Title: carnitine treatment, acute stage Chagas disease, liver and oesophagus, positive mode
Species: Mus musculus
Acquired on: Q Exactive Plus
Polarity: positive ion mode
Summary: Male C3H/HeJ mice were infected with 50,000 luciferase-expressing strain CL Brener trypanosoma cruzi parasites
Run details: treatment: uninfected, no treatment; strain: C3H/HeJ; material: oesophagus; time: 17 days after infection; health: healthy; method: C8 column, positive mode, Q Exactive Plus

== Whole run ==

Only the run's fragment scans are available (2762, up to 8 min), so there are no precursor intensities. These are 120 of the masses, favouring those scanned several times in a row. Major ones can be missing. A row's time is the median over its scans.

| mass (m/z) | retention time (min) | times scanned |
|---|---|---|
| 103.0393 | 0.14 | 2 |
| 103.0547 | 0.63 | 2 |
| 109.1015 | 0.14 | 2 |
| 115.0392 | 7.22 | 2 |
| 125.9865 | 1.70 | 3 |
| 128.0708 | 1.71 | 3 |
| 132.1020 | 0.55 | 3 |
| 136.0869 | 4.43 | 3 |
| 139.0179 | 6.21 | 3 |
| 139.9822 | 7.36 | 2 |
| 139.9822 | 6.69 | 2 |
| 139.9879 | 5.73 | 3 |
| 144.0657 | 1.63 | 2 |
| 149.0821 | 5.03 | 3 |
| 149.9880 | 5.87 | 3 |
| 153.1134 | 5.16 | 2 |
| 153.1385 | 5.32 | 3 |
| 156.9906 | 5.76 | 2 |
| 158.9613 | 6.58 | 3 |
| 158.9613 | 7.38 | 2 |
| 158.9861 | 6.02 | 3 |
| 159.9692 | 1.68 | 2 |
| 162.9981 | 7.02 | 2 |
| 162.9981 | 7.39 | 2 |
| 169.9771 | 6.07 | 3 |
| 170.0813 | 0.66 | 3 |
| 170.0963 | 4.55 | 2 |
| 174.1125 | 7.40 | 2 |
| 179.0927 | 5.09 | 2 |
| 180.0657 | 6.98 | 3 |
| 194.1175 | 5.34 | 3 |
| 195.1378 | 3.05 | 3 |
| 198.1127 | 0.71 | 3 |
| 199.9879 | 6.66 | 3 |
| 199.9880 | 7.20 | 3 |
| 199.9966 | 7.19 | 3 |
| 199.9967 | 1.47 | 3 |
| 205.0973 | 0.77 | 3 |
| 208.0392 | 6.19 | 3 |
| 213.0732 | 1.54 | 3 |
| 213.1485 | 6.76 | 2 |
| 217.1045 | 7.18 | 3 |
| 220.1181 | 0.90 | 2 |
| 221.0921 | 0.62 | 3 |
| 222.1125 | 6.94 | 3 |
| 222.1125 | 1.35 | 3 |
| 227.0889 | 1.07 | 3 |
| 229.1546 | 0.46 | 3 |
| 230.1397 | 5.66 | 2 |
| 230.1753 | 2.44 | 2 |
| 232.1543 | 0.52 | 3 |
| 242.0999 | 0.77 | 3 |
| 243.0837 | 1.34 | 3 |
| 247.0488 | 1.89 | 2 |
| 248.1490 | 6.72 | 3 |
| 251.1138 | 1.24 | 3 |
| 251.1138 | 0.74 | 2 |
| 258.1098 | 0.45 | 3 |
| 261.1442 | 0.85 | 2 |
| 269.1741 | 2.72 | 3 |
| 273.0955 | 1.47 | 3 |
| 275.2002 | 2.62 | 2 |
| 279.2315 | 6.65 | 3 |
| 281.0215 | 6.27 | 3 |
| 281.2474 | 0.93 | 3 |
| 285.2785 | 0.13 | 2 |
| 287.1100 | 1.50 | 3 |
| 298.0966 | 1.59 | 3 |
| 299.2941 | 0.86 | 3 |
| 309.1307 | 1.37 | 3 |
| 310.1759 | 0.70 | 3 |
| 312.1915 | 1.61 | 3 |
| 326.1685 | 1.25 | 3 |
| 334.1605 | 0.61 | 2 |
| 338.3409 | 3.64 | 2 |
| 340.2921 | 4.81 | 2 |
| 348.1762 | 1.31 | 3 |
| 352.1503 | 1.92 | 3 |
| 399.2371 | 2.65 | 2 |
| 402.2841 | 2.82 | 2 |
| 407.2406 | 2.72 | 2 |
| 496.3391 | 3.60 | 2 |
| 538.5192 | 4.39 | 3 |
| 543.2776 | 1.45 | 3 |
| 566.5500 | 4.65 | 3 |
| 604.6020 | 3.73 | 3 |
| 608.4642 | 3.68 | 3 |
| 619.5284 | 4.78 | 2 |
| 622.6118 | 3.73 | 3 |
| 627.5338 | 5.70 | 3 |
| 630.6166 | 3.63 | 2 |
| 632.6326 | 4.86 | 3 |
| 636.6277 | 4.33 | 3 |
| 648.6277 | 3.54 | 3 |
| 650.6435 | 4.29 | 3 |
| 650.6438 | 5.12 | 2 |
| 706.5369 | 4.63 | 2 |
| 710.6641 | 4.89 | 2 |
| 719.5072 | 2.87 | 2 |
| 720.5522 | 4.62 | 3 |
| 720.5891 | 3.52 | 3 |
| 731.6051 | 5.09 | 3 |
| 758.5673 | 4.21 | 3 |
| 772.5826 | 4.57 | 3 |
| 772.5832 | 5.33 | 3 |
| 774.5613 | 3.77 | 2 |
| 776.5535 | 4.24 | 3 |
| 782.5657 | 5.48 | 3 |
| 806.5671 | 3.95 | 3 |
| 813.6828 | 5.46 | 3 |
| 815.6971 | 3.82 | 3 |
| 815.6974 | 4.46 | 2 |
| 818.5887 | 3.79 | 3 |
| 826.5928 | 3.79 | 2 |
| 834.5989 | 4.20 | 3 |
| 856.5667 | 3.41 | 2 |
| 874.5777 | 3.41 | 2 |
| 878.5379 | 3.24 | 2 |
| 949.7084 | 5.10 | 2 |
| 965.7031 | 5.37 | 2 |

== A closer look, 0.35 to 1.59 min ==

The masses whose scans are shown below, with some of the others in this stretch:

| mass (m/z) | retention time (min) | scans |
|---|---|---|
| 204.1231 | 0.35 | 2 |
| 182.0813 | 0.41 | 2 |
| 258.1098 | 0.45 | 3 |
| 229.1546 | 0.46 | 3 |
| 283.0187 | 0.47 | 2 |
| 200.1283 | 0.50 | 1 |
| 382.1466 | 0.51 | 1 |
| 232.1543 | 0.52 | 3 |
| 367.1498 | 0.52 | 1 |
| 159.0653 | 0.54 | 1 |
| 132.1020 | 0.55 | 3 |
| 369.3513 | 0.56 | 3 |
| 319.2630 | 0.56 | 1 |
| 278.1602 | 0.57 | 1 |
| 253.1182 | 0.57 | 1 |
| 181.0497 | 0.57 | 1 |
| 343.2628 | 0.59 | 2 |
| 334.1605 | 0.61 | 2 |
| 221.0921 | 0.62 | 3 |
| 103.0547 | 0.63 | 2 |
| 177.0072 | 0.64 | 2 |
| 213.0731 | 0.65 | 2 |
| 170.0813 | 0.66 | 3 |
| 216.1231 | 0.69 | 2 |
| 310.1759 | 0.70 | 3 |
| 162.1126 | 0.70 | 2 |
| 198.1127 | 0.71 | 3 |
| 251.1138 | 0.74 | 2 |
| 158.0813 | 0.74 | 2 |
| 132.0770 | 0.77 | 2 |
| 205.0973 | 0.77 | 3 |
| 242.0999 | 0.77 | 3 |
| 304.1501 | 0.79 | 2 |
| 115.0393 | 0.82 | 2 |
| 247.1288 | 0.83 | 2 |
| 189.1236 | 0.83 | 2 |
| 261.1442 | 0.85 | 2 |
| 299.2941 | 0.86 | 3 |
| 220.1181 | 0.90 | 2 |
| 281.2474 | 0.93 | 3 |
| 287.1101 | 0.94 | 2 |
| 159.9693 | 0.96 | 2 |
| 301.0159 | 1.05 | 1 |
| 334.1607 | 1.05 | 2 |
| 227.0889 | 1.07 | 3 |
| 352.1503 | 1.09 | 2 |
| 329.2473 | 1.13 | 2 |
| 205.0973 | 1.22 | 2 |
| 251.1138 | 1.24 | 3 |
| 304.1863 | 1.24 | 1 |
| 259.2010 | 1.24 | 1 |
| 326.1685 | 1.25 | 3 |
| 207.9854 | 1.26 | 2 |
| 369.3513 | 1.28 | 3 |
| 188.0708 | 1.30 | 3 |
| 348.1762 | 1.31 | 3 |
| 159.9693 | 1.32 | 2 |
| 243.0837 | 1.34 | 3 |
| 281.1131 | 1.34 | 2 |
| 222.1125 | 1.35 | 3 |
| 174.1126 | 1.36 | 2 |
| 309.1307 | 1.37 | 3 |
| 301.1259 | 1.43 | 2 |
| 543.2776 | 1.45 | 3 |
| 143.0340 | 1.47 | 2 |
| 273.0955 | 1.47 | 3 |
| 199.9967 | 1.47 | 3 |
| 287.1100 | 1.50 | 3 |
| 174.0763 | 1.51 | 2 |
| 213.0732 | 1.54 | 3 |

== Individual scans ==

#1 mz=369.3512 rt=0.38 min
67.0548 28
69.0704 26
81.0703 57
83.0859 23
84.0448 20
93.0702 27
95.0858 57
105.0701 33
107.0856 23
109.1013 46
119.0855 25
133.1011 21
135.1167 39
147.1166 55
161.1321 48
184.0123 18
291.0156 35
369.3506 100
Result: Small ions: 161.1321 C12H17+, 147.1166 C11H15+, 109.1013 C8H13+, 95.0858 C7H11+, 81.0703 C6H9+. Formula: undetermined. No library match.

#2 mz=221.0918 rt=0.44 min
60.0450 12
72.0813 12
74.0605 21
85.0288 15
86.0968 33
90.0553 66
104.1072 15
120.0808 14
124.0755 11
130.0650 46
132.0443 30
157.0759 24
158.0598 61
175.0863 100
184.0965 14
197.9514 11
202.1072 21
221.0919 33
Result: Precursor loses CH2O2 to 175.0863, CH2O2 + H2O to 157.0759. Tentatively Oxindolylalanine, NC(CC1C(=O)Nc2ccccc21)C(=O)O (C11H12N2O3, [M+H]+).
Possible structures for C11H12N2O3 [M+H]+ (probability):
53% Oxindolylalanine, NC(CC1C(=O)Nc2ccccc21)C(=O)O
4% 2-(3-amino-2-oxo-3,4-dihydro-1H-quinolin-4-yl)acetic acid, NC1C(=O)Nc2ccccc2C1CC(=O)O
4% 2-amino-3-(3-hydroxyindol-3-yl)propanoic acid, NC(CC1(O)C=Nc2ccccc21)C(=O)O
4% O=C(O)C1CC2(O)c3ccccc3NC2N1
35% not listed

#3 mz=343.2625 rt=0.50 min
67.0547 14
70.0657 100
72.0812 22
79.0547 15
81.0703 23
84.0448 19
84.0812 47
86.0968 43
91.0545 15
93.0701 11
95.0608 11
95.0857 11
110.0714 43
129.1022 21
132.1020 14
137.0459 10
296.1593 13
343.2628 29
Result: Small ions: 110.0714 C5H8N3+, 86.0968 C5H12N+, 84.0812 C5H10N+, 81.0703 C6H9+, 70.0657 C4H8N+. Possible markers: 110.0714 (histidine immonium), 86.0968 (leucine or isoleucine immonium), 84.0812 (lysine or pipecolate immonium). Formula: undetermined. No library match.

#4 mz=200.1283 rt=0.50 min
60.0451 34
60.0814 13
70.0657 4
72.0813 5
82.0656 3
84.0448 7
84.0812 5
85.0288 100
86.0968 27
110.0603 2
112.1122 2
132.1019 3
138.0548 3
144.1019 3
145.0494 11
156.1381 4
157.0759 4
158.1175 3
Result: C10H18NO3+; most likely C10H17NO3 as [M+H]+. No structure assigned.

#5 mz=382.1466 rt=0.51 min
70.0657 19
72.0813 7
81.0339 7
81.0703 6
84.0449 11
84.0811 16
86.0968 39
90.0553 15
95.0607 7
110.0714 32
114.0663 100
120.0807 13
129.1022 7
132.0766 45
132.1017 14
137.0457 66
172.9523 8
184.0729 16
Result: Small ions: 114.0663 C4H8N3O+, 110.0714 C5H8N3+, 86.0968 C5H12N+, 84.0811 C5H10N+, 70.0657 C4H8N+. Possible markers: 110.0714 (histidine immonium), 84.0811 (lysine or pipecolate immonium), 70.0657 (proline immonium). Candidate ion formulas, none certain: C14H20N7O6+, score 0.09. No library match.

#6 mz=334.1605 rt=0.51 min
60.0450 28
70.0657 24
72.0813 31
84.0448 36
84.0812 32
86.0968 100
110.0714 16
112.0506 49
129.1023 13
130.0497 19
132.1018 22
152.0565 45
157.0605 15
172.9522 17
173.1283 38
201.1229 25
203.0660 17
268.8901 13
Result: C13H24N3O7+; most likely C13H23N3O7 as [M+H]+. No structure assigned.
Possible structures for C13H23N3O7 [M+H]+ (probability):
28% Ser-Asp-Ile, CCC(C)C(NC(=O)C(CC(=O)O)NC(=O)C(N)CO)C(=O)O
4% Ser-Asp-Leu, CC(C)CC(NC(=O)C(CC(=O)O)NC(=O)C(N)CO)C(=O)O
68% not listed

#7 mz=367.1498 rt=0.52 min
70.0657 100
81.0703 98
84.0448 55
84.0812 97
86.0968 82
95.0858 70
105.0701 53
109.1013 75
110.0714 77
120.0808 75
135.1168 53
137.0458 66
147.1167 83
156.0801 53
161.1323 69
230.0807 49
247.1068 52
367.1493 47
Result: Small ions: 147.1167 C11H15+, 86.0968 C5H12N+, 84.0812 C5H10N+, 81.0703 C6H9+, 70.0657 C4H8N+. Possible markers: 84.0812 (lysine or pipecolate immonium), 70.0657 (proline immonium). Formula: undetermined. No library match.

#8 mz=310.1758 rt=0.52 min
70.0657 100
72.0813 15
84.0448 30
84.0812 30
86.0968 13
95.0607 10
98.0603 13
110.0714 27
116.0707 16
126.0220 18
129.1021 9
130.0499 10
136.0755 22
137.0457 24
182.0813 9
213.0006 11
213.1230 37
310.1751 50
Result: Tentatively Pro-Pro-Pro, O=C(O)C1CCCN1C(=O)C1CCCN1C(=O)C1CCCN1 or a related isomer (C15H23N3O4, [M+H]+).

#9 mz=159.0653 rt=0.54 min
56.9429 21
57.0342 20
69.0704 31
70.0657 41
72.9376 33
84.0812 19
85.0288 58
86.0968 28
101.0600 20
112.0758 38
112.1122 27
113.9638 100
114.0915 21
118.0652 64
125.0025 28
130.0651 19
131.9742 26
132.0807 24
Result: Small ions: 101.0600 C5H9O2+, 85.0288 C4H5O2+, 69.0704 C5H9+, 57.0342 C3H5O+. Formula: undetermined. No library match.

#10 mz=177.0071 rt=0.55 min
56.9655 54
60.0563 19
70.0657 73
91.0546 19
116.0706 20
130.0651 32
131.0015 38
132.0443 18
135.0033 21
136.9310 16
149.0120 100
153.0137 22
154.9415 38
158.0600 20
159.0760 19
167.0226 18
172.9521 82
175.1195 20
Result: Reads as iron adduct ion (FeC2H9N4O2+). This scan alone may not settle the call.

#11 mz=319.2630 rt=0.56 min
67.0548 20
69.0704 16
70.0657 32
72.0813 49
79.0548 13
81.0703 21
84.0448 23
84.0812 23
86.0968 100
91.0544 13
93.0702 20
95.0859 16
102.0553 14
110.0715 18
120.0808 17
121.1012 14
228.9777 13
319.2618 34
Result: Small ions: 86.0968 C5H12N+, 84.0812 C5H10N+, 84.0448 C4H6NO+, 72.0813 C4H10N+, 70.0657 C4H8N+. Possible markers: 86.0968 (leucine or isoleucine immonium), 84.0812 (lysine or pipecolate immonium), 84.0448 (glutamate or glutamine fragment). Formula: undetermined. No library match.

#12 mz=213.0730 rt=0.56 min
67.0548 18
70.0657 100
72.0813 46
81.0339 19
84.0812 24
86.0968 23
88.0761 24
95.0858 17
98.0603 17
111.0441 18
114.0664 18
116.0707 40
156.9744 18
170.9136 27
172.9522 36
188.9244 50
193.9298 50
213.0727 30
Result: Small ions: 114.0664 C4H8N3O+, 67.0548 C5H7+. Formula: undetermined. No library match.

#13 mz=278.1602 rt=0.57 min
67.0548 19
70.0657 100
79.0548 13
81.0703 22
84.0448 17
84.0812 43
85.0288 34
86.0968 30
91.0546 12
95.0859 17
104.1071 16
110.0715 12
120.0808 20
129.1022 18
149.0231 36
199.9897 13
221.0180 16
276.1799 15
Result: Small ions: 86.0968 C5H12N+, 85.0288 C4H5O2+, 84.0812 C5H10N+, 81.0703 C6H9+, 70.0657 C4H8N+. Possible markers: 86.0968 (leucine or isoleucine immonium), 84.0812 (lysine or pipecolate immonium), 70.0657 (proline immonium). Formula: undetermined. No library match.

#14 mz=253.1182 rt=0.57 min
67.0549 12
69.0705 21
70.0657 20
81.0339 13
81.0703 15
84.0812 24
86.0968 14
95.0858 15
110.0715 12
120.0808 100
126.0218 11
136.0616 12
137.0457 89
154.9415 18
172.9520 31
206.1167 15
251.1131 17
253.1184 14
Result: Best ion formula, uncertain: C12H17N2O4+.
Possible structures for C12H16N2O4 [M+H]+ (probability):
15% Ser-phe, NC(CO)C(=O)NC(Cc1ccccc1)C(=O)O
3% H-Phe-Ser-OH, NC(Cc1ccccc1)C(=O)NC(CO)C(=O)O
82% not listed

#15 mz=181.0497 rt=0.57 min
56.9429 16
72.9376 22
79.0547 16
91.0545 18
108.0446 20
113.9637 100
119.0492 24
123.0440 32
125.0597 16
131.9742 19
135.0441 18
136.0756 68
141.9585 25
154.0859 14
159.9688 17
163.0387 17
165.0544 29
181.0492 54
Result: Precursor loses H2O to 163.0387, CH2O2 to 135.0441. Best ion formula, uncertain: C9H9O4+. This spectrum alone may not be enough to confirm it. Much of the strong signal is not assigned to this ion.

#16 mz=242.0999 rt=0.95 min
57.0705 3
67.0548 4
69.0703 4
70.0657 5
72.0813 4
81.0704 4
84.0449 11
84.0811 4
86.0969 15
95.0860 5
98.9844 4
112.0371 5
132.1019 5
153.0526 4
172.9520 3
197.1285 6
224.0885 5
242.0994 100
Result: C9H17NNaO5+; most likely C9H17NO5 as [M+Na]+. No structure assigned.
Possible structures for C9H17NO5 [M+Na]+ (probability):
35% pantothenic acid, CC(C)(CO)C(O)C(=O)NCCC(=O)O
4% CC(C)(CO)C(O)C(=O)OCCC(N)=O
61% not listed

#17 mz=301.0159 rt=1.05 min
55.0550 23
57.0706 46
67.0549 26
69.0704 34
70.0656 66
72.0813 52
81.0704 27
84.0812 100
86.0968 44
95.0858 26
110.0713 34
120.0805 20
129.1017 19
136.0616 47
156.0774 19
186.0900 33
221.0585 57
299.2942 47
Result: Small ions: 86.0968 C5H12N+, 84.0812 C5H10N+, 72.0813 C4H10N+, 70.0656 C4H8N+, 57.0706 C4H9+. Possible markers: 86.0968 (leucine or isoleucine immonium), 84.0812 (lysine or pipecolate immonium), 70.0656 (proline immonium). Formula: undetermined. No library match.

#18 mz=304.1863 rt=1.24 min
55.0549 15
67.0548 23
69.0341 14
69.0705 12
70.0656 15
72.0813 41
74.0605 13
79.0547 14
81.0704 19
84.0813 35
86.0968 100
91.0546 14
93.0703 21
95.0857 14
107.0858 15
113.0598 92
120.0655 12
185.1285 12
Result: C13H26N3O5+; most likely C13H25N3O5 as [M+H]+. No structure assigned.

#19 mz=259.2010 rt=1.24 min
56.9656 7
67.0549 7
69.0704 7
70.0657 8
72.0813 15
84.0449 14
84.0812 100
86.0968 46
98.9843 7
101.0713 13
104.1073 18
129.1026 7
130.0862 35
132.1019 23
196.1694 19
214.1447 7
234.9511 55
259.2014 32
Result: C13H27N2O3+; most likely C13H23NO3 as [M+NH4]+. No structure assigned.

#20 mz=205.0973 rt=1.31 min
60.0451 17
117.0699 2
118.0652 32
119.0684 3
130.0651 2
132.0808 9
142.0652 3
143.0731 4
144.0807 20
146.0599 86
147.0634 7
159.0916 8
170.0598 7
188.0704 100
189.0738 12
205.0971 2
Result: C11H12N2O2, seen as [M+H]+. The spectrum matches Tryptophan, c1cccc2[nH]cc(CC(N)C(=O)O)c12 (MSI level 2). The spectrum does not separate it from O=C(O)CNCc1c[nH]c2ccccc12.

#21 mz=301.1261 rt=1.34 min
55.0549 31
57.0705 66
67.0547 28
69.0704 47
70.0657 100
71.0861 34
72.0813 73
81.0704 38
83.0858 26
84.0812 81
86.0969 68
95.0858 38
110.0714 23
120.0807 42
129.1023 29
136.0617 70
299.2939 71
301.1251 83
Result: Small ions: 86.0969 C5H12N+, 84.0812 C5H10N+, 72.0813 C4H10N+, 70.0657 C4H8N+, 57.0705 C4H9+. Possible markers: 86.0969 (leucine or isoleucine immonium), 84.0812 (lysine or pipecolate immonium), 70.0657 (proline immonium). Formula: undetermined. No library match.

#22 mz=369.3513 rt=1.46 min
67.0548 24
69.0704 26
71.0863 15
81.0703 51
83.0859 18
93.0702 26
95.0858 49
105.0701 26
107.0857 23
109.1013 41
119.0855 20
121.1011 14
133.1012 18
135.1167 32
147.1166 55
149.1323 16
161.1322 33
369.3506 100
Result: Precursor ion composition C27H45+; no structure assigned.

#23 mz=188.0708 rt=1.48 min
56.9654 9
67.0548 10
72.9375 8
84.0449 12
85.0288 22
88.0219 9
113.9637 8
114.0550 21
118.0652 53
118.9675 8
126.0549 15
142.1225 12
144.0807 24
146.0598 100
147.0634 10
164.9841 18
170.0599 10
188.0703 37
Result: Elutes with scan 20, and the two masses fit one molecule, C11H12N2O2, as [M+H]+ there and [M+H-NH3]+ here. The ion is then C11H10NO2+.

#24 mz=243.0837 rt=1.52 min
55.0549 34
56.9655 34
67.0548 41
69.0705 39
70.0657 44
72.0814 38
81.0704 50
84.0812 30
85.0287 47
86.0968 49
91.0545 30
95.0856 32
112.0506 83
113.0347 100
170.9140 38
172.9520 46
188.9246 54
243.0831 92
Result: Small ions: 113.0347 C4H5N2O2+, 112.0506 C4H6N3O+, 85.0287 C4H5O2+, 81.0704 C6H9+, 67.0548 C5H7+. Formula: undetermined. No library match.

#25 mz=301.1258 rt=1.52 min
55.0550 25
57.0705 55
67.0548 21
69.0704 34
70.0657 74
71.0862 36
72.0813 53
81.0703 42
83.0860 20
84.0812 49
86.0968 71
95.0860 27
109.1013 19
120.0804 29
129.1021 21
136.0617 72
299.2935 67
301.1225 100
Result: Small ions: 86.0968 C5H12N+, 84.0812 C5H10N+, 72.0813 C4H10N+, 70.0657 C4H8N+, 57.0705 C4H9+. Possible markers: 86.0968 (leucine or isoleucine immonium), 84.0812 (lysine or pipecolate immonium), 70.0657 (proline immonium). Formula: undetermined. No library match.

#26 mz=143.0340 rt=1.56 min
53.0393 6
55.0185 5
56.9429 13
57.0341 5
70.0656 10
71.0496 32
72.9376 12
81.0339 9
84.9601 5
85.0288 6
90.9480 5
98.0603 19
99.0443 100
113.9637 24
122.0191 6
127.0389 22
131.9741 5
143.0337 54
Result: Ion formula C6H7O4+; adduct and structure open.

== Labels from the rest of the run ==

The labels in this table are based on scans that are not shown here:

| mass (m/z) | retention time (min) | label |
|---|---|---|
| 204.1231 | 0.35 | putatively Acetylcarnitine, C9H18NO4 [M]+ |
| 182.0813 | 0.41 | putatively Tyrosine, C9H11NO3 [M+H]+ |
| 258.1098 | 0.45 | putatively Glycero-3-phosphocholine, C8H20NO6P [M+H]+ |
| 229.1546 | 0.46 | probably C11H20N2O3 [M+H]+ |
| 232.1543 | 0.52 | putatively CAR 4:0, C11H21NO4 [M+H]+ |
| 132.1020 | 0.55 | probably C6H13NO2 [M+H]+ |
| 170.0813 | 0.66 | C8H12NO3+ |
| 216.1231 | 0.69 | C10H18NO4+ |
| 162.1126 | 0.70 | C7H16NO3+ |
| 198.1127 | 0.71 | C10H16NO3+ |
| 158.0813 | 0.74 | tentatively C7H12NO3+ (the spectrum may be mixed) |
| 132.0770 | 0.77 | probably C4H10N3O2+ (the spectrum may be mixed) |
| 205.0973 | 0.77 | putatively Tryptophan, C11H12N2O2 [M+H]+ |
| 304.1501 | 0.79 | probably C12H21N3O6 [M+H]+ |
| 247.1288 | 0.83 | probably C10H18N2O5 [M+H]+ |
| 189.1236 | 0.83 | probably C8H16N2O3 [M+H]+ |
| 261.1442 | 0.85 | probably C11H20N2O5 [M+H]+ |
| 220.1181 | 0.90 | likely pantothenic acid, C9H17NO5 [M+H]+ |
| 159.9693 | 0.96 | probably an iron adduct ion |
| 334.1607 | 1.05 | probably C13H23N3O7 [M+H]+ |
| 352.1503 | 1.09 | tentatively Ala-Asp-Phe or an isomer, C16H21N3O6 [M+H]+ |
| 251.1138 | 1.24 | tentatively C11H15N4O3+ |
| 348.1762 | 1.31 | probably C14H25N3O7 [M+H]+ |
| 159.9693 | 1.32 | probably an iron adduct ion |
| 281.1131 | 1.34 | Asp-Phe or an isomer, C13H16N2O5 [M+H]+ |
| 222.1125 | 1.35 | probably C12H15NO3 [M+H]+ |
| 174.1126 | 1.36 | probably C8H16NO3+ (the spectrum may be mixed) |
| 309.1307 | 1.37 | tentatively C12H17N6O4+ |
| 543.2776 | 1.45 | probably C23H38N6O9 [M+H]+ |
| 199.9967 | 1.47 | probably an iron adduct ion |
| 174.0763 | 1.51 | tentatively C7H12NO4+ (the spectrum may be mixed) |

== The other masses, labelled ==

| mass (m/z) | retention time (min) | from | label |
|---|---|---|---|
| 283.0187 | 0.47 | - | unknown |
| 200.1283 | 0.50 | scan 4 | probably C10H17NO3 [M+H]+ |
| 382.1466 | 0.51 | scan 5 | unknown |
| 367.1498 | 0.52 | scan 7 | unknown |
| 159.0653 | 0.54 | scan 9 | unknown |
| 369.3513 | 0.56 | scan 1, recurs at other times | unknown (perhaps background, or a peak's tail) |
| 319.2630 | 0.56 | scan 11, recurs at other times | unknown (perhaps background, or a peak's tail) |
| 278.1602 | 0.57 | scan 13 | unknown |
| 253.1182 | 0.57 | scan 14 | tentatively C12H17N2O4+ |
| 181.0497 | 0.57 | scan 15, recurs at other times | tentatively C9H9O4+ (the spectrum may be mixed) (perhaps background, or a peak's tail) |
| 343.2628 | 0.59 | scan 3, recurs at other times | unknown (perhaps background, or a peak's tail) |
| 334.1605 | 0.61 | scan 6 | probably C13H23N3O7 [M+H]+ |
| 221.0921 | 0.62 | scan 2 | tentatively Oxindolylalanine, C11H12N2O3 [M+H]+ |
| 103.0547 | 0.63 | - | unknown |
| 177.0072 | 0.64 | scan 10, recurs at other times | probably an iron adduct ion (perhaps background, or a peak's tail) |
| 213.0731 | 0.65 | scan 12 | unknown |
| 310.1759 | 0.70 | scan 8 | tentatively Pro-Pro-Pro or an isomer, C15H23N3O4 [M+H]+ |
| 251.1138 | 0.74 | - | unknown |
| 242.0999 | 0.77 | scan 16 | probably C9H17NO5 [M+Na]+ |
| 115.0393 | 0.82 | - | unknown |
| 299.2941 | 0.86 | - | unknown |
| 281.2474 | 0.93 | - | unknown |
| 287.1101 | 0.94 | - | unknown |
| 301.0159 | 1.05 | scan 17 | unknown |
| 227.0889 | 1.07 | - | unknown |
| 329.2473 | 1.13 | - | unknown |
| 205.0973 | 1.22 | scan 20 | putatively Tryptophan or an isomer, C11H12N2O2 [M+H]+ |
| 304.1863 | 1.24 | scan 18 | probably C13H25N3O5 [M+H]+ |
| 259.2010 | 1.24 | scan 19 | probably C13H23NO3 [M+NH4]+ |
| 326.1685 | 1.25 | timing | probably [M+Na]+ of the molecule that gives 304.1863 (C13H25N3O5) |
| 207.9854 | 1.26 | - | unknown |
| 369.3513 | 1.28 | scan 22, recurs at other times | C27H45+ (perhaps background, or a peak's tail) |
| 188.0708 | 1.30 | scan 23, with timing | probably [M+H-NH3]+ of the molecule that gives 205.0973 (putatively Tryptophan or an isomer) |
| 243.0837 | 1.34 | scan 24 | unknown |
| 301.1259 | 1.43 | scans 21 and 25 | unknown |
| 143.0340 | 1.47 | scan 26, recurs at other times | C6H7O4+ (perhaps background, or a peak's tail) |
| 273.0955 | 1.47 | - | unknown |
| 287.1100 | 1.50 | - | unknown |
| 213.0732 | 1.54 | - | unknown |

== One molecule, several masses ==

- At 1.22 min, 2 masses probably come from one molecule, putatively Tryptophan or an isomer (C11H12N2O2): 205.0973 [M+H]+ and 188.0708 [M+H-NH3]+.
- At 1.24 min, 2 masses probably come from one molecule, C13H25N3O5: 304.1863 [M+H]+ and 326.1685 [M+Na]+.